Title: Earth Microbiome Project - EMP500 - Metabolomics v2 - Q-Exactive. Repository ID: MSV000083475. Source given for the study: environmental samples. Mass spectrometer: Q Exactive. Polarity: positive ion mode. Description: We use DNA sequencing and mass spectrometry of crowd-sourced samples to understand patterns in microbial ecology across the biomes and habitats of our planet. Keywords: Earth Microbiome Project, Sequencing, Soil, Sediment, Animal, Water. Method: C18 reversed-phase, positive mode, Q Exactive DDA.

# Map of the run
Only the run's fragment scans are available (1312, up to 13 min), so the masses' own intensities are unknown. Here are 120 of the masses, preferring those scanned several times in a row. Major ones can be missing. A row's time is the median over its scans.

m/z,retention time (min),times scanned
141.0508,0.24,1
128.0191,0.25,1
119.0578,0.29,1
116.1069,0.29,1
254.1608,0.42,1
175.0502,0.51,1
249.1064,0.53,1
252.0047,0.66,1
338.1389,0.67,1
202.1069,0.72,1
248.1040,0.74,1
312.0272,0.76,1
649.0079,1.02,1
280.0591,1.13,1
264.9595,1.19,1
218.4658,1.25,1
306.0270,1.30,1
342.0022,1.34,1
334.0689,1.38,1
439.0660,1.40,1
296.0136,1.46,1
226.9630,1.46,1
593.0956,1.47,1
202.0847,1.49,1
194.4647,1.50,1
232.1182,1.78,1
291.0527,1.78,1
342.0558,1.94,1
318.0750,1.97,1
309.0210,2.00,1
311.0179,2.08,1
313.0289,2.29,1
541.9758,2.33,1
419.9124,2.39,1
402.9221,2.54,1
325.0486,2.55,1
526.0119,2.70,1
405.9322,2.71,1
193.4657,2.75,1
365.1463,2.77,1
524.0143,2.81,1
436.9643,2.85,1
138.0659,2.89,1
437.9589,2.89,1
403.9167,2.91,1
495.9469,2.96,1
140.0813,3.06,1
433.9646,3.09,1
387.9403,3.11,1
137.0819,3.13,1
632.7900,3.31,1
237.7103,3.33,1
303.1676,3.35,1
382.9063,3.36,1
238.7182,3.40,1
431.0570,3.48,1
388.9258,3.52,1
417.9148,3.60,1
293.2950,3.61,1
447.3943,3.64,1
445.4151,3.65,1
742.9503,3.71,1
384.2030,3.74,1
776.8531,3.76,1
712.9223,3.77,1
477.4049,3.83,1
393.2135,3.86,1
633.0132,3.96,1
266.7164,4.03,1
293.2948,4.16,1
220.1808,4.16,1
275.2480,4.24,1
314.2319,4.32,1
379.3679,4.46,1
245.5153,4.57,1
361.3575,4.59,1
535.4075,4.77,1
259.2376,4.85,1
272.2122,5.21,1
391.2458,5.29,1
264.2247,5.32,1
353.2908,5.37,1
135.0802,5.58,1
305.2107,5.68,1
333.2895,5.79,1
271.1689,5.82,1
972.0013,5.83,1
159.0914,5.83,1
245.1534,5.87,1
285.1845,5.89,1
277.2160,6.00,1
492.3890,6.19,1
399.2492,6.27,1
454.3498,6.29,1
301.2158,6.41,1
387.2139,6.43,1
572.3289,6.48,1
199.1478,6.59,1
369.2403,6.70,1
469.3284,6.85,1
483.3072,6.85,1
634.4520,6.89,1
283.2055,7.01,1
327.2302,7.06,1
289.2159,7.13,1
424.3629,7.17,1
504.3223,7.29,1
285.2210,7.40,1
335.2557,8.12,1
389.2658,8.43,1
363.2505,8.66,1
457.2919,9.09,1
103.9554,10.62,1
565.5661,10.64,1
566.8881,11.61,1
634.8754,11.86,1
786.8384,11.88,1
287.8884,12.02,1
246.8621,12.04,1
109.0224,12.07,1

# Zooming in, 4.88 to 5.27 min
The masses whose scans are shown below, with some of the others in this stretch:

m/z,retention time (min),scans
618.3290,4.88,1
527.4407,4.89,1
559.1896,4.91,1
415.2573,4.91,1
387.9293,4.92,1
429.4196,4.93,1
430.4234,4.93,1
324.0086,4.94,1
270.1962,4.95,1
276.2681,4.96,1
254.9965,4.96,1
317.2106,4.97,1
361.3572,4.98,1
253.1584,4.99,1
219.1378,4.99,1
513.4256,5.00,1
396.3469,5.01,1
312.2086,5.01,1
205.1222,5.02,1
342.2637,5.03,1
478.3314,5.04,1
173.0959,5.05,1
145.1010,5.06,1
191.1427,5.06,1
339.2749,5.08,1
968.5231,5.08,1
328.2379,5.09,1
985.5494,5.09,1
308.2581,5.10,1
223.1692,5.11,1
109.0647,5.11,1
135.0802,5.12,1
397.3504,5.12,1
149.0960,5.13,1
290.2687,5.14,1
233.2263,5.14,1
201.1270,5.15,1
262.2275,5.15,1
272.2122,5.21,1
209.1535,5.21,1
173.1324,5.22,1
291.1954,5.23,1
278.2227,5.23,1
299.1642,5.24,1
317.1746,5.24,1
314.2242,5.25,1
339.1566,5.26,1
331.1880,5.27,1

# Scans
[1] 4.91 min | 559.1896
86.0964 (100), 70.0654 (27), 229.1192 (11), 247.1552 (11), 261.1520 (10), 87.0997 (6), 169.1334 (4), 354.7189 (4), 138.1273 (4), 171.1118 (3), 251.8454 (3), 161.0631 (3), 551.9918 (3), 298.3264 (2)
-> Fragments with one fitting formula: 86.0964 C5H12N+, 70.0654 C4H8N+. No formula scored well. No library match.

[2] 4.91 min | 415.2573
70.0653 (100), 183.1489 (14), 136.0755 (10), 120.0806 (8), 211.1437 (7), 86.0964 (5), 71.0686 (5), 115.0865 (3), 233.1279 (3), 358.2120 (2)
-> Fragments with one fitting formula: 136.0755 C8H10NO+, 120.0806 C8H10N+, 86.0964 C5H12N+, 70.0653 C4H8N+. No formula scored well. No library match.

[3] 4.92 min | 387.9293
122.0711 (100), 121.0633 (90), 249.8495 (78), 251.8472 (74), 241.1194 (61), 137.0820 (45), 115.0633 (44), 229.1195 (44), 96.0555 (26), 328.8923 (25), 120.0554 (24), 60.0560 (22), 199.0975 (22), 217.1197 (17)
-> Fragments with one fitting formula: 137.0820 C6H9N4+, 122.0711 C6H8N3+, 120.0554 C6H6N3+, 96.0555 C4H6N3+. No formula scored well. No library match.

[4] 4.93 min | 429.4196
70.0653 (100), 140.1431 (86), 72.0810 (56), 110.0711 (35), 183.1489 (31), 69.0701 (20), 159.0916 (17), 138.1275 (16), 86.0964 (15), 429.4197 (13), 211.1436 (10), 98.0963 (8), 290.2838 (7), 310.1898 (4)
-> [M+H]+ of C29H52N2; best candidate, uncertain: CC(C)=CCNCCCCN(CC=C(C)C)CC1C(C)=CCC2C(C)(C)CCCC12C. A better scan would help confirm this.
Candidates for C29H52N2 [M+H]+, with the chance of each: CC(C)=CCNCCCCN(CC=C(C)C)CC1C(C)=CCC2C(C)(C)CCCC12C, p=0.66; other, p=0.34
Fragment ions: 69.0701 = C5H9+; 70.0653 = C4H8N+; 72.0810 = C4H10N+; 86.0964 = C5H12N+; 98.0963 = C6H12N+; 138.1275 = C9H16N+; 140.1431 = C9H18N+; 290.2838 = C20H36N+ (loss of C9H17N); 429.4197 = C29H53N2+ (precursor)

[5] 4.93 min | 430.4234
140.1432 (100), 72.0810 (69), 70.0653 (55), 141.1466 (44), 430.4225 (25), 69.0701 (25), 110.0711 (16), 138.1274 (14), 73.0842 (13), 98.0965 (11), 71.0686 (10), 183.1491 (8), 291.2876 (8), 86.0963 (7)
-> Fragments with one fitting formula: 140.1432 C9H18N+, 138.1274 C9H16N+, 110.0711 C5H8N3+, 98.0965 C6H12N+, 86.0963 C5H12N+, 72.0810 C4H10N+, 70.0653 C4H8N+, 69.0701 C5H9+. No formula scored well. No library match.

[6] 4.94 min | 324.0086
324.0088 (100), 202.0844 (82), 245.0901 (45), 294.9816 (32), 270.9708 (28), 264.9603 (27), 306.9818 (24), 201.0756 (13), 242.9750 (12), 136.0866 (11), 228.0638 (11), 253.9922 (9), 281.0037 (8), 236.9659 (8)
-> Ion C11H11BrN5O2+, likely [M+H]+ of C11H10BrN5O2; structure open. Likely class: Pyrroloazepines.
Fragment ions: 136.0866 = C7H10N3+ (loss of C4HBrN2O2); 202.0844 = C10H10N4O+•; 228.0638 = C11H8N4O2+•; 236.9659 = C9H6BrN2O+ (loss of C2H5N3O); 242.9750 = C6H6BrN5O+•; 245.0901 = C11H11N5O2+•; 253.9922 = C9H9BrN3O+ (loss of C2H2N2O); 264.9603 = C10H6BrN2O2+ (loss of CH5N3); 281.0037 = C10H10BrN4O+ (loss of HNCO); 294.9816 = C10H8BrN4O2+ (loss of CH3N); 306.9818 = C11H8BrN4O2+ (loss of NH3); 324.0088 = C11H11BrN5O2+ (precursor)

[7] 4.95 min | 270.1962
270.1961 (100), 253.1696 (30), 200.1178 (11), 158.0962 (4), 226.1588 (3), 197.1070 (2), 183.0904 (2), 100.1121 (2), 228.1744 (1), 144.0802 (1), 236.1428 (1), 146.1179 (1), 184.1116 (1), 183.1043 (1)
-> Ion C17H24N3+, likely [M+H]+ of C17H23N3; structure open.
Fragment ions: 100.1121 = C6H14N+ (loss of C11H10N2); 158.0962 = C11H12N+ (loss of C6H12N2); 197.1070 = C13H13N2+ (loss of C4H11N); 200.1178 = C12H14N3+ (loss of C5H10); 226.1588 = C16H20N+ (loss of CH4N2); 228.1744 = C16H22N+ (loss of CH2N2); 253.1696 = C17H21N2+ (loss of NH3); 270.1961 = C17H24N3+ (precursor)

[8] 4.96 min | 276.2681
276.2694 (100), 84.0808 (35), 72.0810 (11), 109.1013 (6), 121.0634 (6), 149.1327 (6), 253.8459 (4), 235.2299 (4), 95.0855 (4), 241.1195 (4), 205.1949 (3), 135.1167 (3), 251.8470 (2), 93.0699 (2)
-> Composition C19H34N+; not identified further. May be an in-source fragment.
Fragment ions: 72.0810 = C4H10N+; 84.0808 = C5H10N+ (loss of C14H24); 93.0699 = C7H9+ (loss of C12H25N); 95.0855 = C7H11+ (loss of C12H23N); 109.1013 = C8H13+ (loss of C11H21N); 135.1167 = C10H15+ (loss of C9H19N); 149.1327 = C11H17+ (loss of C8H17N); 205.1949 = C15H25+ (loss of C4H9N); 276.2694 = C19H34N+ (precursor)

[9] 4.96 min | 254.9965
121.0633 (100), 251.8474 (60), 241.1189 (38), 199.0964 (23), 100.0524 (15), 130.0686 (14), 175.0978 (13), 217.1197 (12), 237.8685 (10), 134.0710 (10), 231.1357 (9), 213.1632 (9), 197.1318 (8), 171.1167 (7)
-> No formula scored well. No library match.

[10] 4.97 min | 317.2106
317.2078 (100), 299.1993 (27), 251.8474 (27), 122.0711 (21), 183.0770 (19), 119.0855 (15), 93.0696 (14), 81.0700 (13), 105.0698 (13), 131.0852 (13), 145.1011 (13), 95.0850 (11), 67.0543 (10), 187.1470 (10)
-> Neutral losses: H2O to 299.1993. Fragments with one fitting formula: 145.1011 C11H13+, 131.0852 C10H11+, 119.0855 C9H11+, 105.0698 C8H9+, 95.0850 C7H11+, 93.0696 C7H9+, 81.0700 C6H9+, 67.0543 C5H7+. No formula scored well. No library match.

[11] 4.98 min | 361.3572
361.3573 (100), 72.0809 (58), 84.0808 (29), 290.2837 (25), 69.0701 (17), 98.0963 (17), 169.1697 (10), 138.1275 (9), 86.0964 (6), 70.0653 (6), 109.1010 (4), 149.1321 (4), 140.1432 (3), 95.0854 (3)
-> Ion C24H45N2+, likely [M+H]+ of C24H44N2; structure open.
Fragment ions: 69.0701 = C5H9+; 70.0653 = C4H8N+; 72.0809 = C4H10N+; 84.0808 = C5H10N+; 86.0964 = C5H12N+; 95.0854 = C7H11+; 98.0963 = C6H12N+; 109.1010 = C8H13+; 138.1275 = C9H16N+; 140.1432 = C9H18N+; 149.1321 = C11H17+; 169.1697 = C10H21N2+ (loss of C14H24); 290.2837 = C20H36N+ (loss of C4H9N); 361.3573 = C24H45N2+ (precursor)

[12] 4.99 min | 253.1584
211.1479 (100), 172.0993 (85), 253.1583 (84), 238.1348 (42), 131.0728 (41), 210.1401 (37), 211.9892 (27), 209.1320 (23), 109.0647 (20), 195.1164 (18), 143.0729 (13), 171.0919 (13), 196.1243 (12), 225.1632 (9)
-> Reads as calcium adduct ion (CaC12H25N2O+).

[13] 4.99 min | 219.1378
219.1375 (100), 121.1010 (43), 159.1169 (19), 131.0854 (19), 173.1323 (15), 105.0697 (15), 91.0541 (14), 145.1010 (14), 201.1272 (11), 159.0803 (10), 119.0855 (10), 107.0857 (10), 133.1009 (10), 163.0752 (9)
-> Composition C14H19O2+; not identified further.
Fragment ions: 91.0541 = C7H7+ (loss of C7H12O2); 105.0697 = C8H9+ (loss of C6H10O2); 107.0857 = C8H11+ (loss of C6H8O2); 119.0855 = C9H11+ (loss of C5H8O2); 121.1010 = C9H13+ (loss of C5H6O2); 131.0854 = C10H11+ (loss of C4H8O2); 133.1009 = C10H13+ (loss of C4H6O2); 145.1010 = C11H13+ (loss of C3H6O2); 159.0803 = C11H11O+ (loss of C3H8O); 159.1169 = C12H15+ (loss of C2H4O2); 163.0752 = C10H11O2+ (loss of C4H8); 173.1323 = C13H17+ (loss of CH2O2); 201.1272 = C14H17O+ (loss of H2O); 219.1375 = C14H19O2+ (precursor)

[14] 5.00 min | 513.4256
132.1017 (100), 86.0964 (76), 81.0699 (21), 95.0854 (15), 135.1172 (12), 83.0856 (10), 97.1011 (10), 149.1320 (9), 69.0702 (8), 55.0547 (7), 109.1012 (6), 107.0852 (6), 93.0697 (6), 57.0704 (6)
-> Composition C29H57N2O5+; not identified further. Likely class: Carboxylic acids and derivatives.
Fragment ions: 55.0547 = C4H7+; 57.0704 = C4H9+; 69.0702 = C5H9+; 81.0699 = C6H9+; 83.0856 = C6H11+; 86.0964 = C5H12N+; 93.0697 = C7H9+; 95.0854 = C7H11+; 97.1011 = C7H13+; 107.0852 = C8H11+; 109.1012 = C8H13+; 132.1017 = C6H14NO2+; 135.1172 = C10H15+; 149.1320 = C11H17+

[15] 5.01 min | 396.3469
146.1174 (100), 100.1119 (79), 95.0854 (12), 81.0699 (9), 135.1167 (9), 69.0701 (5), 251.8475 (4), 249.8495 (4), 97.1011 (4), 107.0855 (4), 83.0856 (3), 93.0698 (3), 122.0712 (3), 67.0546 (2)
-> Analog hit: FA 17:1 amide of leucine | [M+H]+ | delta +14.0157 | +CH2. Ion C24H46NO3+, neutral C24H45NO3. Likely change: one more CH2 (methylated form or homolog).
Fragment ions: 67.0546 = C5H7+; 69.0701 = C5H9+; 81.0699 = C6H9+; 83.0856 = C6H11+; 93.0698 = C7H9+; 95.0854 = C7H11+; 97.1011 = C7H13+; 100.1119 = C6H14N+; 107.0855 = C8H11+; 135.1167 = C10H15+; 146.1174 = C7H16NO2+

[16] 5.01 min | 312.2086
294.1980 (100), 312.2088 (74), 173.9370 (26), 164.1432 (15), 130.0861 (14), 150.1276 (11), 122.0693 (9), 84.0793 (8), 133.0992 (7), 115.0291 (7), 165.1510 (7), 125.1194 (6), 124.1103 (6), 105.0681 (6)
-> Neutral losses: H2O to 294.1980. Fragments with one fitting formula: 164.1432 C11H18N+, 150.1276 C10H16N+. Formula candidates: C17H31NO2P+ 0.09. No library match.

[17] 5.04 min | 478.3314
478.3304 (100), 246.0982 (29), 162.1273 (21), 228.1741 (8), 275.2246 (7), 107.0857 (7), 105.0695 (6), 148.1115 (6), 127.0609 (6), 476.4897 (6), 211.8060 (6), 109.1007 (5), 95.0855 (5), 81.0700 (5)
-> Ion formula probably C31H44NO3+. Another ion of the same compound would help confirm this.
Fragment ions: 81.0700 = C6H9+; 95.0855 = C7H11+; 105.0695 = C8H9+; 107.0857 = C8H11+; 109.1007 = C8H13+; 148.1115 = C10H14N+; 162.1273 = C11H16N+; 228.1741 = C16H22N+; 275.2246 = C18H29NO+•; 478.3304 = C31H44NO3+ (precursor)

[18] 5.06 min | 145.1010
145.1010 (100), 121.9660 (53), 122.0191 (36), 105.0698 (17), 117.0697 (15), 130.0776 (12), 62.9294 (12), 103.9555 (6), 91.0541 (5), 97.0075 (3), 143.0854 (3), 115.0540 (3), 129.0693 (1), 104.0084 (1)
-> Composition C11H13+; not identified further. A better scan would help confirm this.

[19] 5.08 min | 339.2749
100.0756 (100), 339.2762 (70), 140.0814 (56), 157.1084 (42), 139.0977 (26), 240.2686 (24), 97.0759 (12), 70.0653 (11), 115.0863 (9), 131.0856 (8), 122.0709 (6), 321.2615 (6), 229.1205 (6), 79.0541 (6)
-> Formula candidates: C18H35N4O2+ 0.84. Top candidate: [M+H]+ of C18H34N4O2. Assuming C18H35N4O2+: fragments: 240.2686 C16H34N+, 157.1084 C6H13N4O+, 140.0814 C6H10N3O+, 139.0977 C6H11N4+, 131.0856 C10H11+, 122.0709 C6H8N3+, 115.0863 C5H11N2O+, 100.0756 C5H10NO+, 97.0759 C5H9N2+, 79.0541 C6H7+, 70.0653 C4H8N+. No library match.

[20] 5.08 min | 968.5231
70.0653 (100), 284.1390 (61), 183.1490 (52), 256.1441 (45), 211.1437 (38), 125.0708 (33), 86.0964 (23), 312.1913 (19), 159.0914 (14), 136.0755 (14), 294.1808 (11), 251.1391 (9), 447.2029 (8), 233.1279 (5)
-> Fragments with one fitting formula: 159.0914 C10H11N2+, 136.0755 C8H10NO+, 125.0708 C6H9N2O+, 86.0964 C5H12N+, 70.0653 C4H8N+. No formula scored well. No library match.

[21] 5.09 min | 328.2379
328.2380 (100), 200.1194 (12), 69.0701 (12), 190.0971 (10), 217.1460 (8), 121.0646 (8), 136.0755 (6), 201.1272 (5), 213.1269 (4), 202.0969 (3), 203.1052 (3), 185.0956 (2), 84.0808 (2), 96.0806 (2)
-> Formula candidates: C20H30N3O+ 0.63. Top candidate: [M+H]+ of C20H29N3O. Assuming C20H30N3O+: assigned product ions: 213.1269 C15H17O+, 202.0969 C11H12N3O+, 201.1272 C14H17O+, 190.0971 C10H12N3O+, 185.0956 C13H13O+, 136.0755 C8H10NO+, 121.0646 C8H9O+, 96.0806 C6H10N+, 84.0808 C5H10N+, 69.0701 C5H9+. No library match.

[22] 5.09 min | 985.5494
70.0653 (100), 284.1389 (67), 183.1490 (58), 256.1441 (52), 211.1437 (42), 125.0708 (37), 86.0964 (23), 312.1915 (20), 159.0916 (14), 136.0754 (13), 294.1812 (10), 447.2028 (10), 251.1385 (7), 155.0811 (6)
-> Fragments with one fitting formula: 159.0916 C10H11N2+, 155.0811 C7H11N2O2+, 136.0754 C8H10NO+, 125.0708 C6H9N2O+, 86.0964 C5H12N+, 70.0653 C4H8N+. No formula scored well. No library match.

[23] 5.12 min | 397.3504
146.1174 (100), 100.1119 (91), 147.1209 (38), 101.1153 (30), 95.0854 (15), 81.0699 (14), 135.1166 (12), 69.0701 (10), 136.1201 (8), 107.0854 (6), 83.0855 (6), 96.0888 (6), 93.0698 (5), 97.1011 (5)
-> Fragments with one fitting formula: 146.1174 C7H16NO2+, 135.1166 C10H15+, 107.0854 C8H11+, 100.1119 C6H14N+, 97.1011 C7H13+, 95.0854 C7H11+, 93.0698 C7H9+, 83.0855 C6H11+, 81.0699 C6H9+, 69.0701 C5H9+. No formula scored well. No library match.

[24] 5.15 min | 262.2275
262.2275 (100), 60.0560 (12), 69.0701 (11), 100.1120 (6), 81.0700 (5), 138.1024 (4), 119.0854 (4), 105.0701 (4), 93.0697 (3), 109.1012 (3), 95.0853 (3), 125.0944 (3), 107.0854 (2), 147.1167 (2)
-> Precursor ion composition C16H28N3+; no structure assigned.
Fragment ions: 69.0701 = C5H9+ (loss of C11H19N3); 81.0700 = C6H9+ (loss of C10H19N3); 93.0697 = C7H9+ (loss of C9H19N3); 95.0853 = C7H11+ (loss of C9H17N3); 100.1120 = C6H14N+ (loss of C10H14N2); 105.0701 = C8H9+ (loss of C8H19N3); 107.0854 = C8H11+ (loss of C8H17N3); 109.1012 = C8H13+ (loss of C8H15N3); 119.0854 = C9H11+ (loss of C7H17N3); 138.1024 = C7H12N3+ (loss of C9H16); 147.1167 = C11H15+ (loss of C5H13N3); 262.2275 = C16H28N3+ (precursor)

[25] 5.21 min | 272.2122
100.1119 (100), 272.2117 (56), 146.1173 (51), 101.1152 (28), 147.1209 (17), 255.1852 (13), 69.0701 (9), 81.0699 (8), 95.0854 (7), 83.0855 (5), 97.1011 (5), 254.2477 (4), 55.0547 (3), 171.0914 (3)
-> Neutral losses: NH3 to 255.1852. Fragments with one fitting formula: 100.1119 C6H14N+, 97.1011 C7H13+, 95.0854 C7H11+, 83.0855 C6H11+, 81.0699 C6H9+, 69.0701 C5H9+. No formula scored well. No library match.

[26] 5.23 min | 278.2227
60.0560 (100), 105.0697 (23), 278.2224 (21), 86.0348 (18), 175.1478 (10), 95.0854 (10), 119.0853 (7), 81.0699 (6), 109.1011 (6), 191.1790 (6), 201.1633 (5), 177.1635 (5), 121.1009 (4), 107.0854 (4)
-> Ion C16H28N3O+, likely [M+H]+ of C16H27N3O; structure open.
Candidates for C16H27N3O [M+H]+, with the chance of each: CC(C)=CCCC(C)=CCCC(C)=CC(=O)NC(=N)N, p=0.22; other, p=0.78
Fragment ions: 81.0699 = C6H9+ (loss of C10H19N3O); 95.0854 = C7H11+ (loss of C9H17N3O); 105.0697 = C8H9+ (loss of C8H19N3O); 107.0854 = C8H11+ (loss of C8H17N3O); 109.1011 = C8H13+ (loss of C8H15N3O); 119.0853 = C9H11+ (loss of C7H17N3O); 121.1009 = C9H13+ (loss of C7H15N3O); 175.1478 = C13H19+ (loss of C3H9N3O); 177.1635 = C13H21+ (loss of C3H7N3O); 191.1790 = C14H23+ (loss of C2H5N3O); 201.1633 = C15H21+ (loss of CH7N3O); 278.2224 = C16H28N3O+ (precursor)

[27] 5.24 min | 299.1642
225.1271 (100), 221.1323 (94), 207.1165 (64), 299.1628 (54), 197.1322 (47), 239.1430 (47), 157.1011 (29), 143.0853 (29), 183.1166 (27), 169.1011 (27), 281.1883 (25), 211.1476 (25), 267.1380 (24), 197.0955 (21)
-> Composition C19H23O3+; not identified further.
Fragment ions: 143.0853 = C11H11+ (loss of C8H12O3); 157.1011 = C12H13+ (loss of C7H10O3); 169.1011 = C13H13+ (loss of C6H10O3); 183.1166 = C14H15+ (loss of C5H8O3); 197.0955 = C14H13O+ (loss of C5H10O2); 197.1322 = C15H17+ (loss of C4H6O3); 207.1165 = C16H15+ (loss of C3H8O3); 211.1476 = C16H19+ (loss of C3H4O3); 221.1323 = C17H17+ (loss of C2H6O3); 225.1271 = C16H17O+ (loss of C3H6O2); 239.1430 = C17H19O+ (loss of C2H4O2); 267.1380 = C18H19O2+ (loss of CH4O); 299.1628 = C19H23O3+ (precursor)

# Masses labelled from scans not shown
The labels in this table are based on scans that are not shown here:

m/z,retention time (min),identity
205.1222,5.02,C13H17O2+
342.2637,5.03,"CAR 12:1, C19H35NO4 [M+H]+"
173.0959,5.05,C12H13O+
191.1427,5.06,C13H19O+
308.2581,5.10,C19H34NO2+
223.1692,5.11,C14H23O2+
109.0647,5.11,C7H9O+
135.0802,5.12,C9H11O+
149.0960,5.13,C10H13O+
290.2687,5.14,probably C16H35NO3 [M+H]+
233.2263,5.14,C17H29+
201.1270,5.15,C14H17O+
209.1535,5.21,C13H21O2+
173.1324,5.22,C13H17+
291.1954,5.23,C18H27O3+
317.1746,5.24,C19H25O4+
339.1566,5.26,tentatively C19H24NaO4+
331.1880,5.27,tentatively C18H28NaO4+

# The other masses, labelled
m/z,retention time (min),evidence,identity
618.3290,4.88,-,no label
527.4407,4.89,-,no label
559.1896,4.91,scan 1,no label
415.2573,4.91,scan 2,no label
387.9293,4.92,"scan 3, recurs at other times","no label (perhaps background, or a peak's tail)"
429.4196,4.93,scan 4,"tentatively CC(C)=CCNCCCCN(CC=C(C)C)CC1C(C)=CCC2C(C)(C)CCCC12C, C29H52N2 [M+H]+"
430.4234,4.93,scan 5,no label
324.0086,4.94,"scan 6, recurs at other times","probably C11H10BrN5O2 [M+H]+ (perhaps background, or a peak's tail)"
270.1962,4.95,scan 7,probably C17H23N3 [M+H]+
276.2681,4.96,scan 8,C19H34N+
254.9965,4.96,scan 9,no label
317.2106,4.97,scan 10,no label
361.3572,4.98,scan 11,probably C24H44N2 [M+H]+
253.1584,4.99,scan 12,probably a calcium adduct ion
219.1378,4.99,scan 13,C14H19O2+
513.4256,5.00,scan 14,C29H57N2O5+
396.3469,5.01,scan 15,probably C24H45NO3 [M+H]+
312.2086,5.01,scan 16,no label
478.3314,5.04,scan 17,tentatively C31H44NO3+
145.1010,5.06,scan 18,probably C11H13+
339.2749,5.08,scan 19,no label
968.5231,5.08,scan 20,no label
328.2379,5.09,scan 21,no label
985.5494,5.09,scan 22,no label
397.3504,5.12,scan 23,no label
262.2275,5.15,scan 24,C16H28N3+
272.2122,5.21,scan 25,no label
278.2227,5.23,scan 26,probably C16H27N3O [M+H]+
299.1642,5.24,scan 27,C19H23O3+
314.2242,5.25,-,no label